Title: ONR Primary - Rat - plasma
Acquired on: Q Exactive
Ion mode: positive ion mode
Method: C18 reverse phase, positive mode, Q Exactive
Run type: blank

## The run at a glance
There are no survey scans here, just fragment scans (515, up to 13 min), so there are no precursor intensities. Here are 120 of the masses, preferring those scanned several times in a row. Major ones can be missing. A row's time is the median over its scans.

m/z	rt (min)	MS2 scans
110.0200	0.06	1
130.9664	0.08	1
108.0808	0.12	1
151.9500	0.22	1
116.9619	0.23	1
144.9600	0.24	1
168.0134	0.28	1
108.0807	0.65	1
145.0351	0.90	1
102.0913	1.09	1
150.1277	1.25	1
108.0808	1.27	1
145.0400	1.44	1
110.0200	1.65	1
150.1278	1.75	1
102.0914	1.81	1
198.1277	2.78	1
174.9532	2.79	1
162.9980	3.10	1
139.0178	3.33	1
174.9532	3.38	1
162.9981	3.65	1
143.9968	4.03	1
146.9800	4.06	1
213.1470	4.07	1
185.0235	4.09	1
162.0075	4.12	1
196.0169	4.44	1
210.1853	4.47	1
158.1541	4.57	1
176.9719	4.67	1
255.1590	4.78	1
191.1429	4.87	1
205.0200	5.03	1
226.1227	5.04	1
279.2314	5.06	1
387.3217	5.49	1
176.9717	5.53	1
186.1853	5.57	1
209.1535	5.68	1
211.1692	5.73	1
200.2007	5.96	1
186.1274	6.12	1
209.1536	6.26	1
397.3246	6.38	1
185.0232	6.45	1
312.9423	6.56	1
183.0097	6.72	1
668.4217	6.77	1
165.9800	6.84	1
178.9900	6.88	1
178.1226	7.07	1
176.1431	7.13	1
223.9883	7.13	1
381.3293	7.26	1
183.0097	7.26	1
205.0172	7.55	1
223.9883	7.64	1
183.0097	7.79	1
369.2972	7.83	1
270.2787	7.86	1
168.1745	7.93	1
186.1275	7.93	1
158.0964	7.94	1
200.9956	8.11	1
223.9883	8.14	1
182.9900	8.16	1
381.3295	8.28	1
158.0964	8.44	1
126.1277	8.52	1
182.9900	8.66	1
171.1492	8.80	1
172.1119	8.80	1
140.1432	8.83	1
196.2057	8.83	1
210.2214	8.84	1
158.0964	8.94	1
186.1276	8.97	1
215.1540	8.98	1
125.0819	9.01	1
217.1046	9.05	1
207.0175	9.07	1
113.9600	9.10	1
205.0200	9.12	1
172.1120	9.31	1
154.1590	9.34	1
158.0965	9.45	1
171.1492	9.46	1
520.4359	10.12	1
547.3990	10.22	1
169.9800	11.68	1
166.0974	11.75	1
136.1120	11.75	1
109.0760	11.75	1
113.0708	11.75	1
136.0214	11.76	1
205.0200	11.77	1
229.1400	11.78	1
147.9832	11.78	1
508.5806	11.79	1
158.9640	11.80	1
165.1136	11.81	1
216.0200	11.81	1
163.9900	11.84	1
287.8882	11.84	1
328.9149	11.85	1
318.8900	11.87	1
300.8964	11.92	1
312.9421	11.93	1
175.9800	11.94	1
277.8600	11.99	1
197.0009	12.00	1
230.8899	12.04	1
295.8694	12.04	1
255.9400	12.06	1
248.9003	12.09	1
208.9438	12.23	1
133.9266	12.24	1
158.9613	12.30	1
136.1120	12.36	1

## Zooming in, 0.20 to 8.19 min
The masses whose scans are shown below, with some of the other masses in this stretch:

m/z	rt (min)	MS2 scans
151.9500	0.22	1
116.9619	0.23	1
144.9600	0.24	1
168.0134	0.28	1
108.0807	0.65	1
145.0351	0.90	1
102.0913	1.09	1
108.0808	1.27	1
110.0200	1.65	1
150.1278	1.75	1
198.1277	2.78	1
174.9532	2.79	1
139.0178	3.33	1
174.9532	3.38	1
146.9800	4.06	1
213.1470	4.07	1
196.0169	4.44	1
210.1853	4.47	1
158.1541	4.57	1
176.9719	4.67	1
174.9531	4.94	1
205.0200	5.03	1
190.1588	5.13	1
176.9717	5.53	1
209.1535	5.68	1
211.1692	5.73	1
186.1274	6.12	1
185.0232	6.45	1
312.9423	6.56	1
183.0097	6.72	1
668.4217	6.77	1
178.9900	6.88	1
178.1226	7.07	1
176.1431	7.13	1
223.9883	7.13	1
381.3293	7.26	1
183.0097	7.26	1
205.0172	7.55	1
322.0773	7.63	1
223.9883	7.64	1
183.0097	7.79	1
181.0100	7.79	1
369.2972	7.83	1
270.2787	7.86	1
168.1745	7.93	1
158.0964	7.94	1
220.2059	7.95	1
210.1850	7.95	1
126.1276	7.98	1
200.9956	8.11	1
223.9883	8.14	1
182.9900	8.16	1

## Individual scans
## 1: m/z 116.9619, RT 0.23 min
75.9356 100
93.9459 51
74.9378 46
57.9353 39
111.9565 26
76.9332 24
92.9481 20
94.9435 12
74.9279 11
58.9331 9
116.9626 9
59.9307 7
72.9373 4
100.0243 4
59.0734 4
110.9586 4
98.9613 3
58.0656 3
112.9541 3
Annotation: Reads as inorganic or metal-containing ion.

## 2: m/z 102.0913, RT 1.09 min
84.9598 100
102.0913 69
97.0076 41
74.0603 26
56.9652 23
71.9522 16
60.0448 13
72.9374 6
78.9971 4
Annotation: The ion is C5H12NO+. Some main peaks are unassigned, so the spectrum may be mixed.

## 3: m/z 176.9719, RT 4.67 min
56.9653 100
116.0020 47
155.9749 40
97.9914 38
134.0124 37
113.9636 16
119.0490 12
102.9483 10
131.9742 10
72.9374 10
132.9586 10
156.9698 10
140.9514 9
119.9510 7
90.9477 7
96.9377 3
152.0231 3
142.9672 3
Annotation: Reads as inorganic or metal-containing ion.

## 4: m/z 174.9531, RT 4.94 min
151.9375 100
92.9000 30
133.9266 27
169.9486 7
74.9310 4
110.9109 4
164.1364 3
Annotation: Reads as inorganic or metal-containing ion.

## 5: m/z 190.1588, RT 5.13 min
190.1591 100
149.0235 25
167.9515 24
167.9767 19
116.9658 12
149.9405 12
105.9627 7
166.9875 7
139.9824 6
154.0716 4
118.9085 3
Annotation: Tentative composition C13H20N+. This ion alone may not settle the call.

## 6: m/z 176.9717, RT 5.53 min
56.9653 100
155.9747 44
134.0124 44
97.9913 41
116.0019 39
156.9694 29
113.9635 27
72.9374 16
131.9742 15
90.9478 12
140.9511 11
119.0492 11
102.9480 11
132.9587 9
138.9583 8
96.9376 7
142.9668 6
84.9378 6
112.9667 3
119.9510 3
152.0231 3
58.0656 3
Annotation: Reads as inorganic or metal-containing ion.

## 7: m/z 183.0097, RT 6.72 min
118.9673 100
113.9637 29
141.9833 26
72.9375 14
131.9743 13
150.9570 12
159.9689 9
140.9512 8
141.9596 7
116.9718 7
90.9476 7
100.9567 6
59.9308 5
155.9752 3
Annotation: Reads as inorganic or metal-containing ion.

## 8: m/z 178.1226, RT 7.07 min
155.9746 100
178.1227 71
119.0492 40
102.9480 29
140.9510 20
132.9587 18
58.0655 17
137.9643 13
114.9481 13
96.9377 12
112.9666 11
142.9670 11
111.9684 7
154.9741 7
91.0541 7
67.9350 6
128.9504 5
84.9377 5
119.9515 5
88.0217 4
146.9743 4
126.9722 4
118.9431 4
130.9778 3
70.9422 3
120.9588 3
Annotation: Tentative composition C11H16NO+. The call may need more than this one scan. Some main peaks are unassigned, so the spectrum may be mixed.

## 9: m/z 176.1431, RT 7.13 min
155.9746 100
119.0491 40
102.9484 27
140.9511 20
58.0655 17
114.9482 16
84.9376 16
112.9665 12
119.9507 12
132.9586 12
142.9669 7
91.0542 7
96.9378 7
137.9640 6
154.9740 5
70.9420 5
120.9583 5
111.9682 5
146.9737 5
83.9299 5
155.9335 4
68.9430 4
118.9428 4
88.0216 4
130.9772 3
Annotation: Reads as inorganic or metal-containing ion.

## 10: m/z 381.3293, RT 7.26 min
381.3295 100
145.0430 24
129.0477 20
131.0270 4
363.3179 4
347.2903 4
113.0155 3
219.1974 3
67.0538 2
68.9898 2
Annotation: Mass differences fit H2O to 363.3179. No confident formula. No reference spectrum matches.

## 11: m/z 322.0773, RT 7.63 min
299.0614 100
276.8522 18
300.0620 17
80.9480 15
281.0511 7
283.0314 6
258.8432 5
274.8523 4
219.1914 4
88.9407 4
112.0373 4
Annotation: Reads as siloxane background ion.

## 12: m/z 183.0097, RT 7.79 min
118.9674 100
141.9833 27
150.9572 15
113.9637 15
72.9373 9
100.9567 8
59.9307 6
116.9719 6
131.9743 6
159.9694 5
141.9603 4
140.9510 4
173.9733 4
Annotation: Reads as inorganic or metal-containing ion.

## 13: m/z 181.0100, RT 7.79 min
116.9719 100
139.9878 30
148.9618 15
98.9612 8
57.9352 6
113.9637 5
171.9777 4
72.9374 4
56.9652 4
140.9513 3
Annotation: Reads as inorganic or metal-containing ion.

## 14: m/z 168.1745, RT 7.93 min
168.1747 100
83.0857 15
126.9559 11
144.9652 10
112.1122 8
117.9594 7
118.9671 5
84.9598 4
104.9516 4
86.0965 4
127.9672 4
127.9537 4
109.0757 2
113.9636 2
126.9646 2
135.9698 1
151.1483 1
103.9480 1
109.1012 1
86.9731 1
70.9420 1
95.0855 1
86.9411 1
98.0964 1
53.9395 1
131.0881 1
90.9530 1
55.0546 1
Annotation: The ion is C11H22N+.

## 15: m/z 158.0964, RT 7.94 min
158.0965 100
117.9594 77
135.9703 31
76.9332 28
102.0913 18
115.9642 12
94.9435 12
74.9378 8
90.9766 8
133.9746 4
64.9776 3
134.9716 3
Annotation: Reads as inorganic or metal-containing ion.

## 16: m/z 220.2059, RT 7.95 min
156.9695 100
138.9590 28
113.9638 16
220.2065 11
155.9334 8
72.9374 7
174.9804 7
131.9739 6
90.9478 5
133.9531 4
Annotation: Reads as inorganic or metal-containing ion.

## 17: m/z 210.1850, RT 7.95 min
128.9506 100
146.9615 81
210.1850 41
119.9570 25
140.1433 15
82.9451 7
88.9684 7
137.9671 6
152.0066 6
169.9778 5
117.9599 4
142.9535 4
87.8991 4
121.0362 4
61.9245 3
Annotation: Reads as inorganic or metal-containing ion.

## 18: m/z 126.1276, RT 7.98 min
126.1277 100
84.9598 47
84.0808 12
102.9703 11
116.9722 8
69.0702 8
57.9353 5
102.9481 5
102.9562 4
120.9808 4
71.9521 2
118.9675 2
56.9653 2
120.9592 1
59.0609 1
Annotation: Likely formula C8H15N ([M+H]+, ion C8H16N+).

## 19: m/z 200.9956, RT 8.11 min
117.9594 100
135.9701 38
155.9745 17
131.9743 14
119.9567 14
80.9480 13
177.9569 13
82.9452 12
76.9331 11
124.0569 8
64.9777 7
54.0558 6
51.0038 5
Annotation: Reads as inorganic or metal-containing ion.

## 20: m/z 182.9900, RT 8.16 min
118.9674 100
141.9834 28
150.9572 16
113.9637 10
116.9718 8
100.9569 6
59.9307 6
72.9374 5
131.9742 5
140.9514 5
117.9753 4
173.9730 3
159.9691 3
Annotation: Reads as inorganic or metal-containing ion.

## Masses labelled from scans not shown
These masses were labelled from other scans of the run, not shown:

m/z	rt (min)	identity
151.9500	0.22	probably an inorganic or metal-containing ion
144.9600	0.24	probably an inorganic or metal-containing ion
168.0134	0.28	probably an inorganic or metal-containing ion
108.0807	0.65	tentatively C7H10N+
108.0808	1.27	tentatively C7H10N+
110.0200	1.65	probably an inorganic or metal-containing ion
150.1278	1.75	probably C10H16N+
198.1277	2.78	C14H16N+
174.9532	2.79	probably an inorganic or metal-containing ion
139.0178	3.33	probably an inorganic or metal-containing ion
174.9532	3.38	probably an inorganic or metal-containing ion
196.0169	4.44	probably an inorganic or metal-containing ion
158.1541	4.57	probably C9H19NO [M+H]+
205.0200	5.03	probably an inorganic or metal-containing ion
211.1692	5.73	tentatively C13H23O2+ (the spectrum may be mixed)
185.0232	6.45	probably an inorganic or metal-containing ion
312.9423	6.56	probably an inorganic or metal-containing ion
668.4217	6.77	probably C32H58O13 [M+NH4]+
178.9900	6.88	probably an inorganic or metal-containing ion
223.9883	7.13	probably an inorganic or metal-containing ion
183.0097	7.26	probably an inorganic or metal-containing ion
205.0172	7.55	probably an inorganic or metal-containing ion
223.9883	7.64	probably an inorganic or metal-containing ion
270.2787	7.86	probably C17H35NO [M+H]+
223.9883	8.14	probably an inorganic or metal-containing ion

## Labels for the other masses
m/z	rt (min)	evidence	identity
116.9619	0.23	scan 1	probably an inorganic or metal-containing ion
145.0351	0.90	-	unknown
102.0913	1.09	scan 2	probably C5H12NO+ (the spectrum may be mixed)
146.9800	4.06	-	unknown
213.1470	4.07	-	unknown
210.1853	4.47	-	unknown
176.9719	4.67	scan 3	probably an inorganic or metal-containing ion
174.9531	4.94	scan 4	probably an inorganic or metal-containing ion
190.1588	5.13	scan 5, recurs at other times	tentatively C13H20N+ (perhaps background, or a peak's tail)
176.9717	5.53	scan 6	probably an inorganic or metal-containing ion
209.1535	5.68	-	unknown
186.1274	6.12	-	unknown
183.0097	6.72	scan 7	probably an inorganic or metal-containing ion
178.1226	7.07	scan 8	tentatively C11H16NO+ (the spectrum may be mixed)
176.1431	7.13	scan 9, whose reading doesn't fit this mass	unknown
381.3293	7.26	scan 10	unknown
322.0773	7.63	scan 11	probably a siloxane background ion
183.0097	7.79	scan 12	probably an inorganic or metal-containing ion
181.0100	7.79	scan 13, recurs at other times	probably an inorganic or metal-containing ion (perhaps background, or a peak's tail)
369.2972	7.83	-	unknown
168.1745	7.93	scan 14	probably C11H22N+
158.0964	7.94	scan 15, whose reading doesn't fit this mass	unknown
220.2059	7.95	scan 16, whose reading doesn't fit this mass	unknown
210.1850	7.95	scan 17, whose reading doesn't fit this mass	unknown
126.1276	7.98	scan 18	probably C8H15N [M+H]+
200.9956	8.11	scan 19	probably an inorganic or metal-containing ion
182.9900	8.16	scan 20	probably an inorganic or metal-containing ion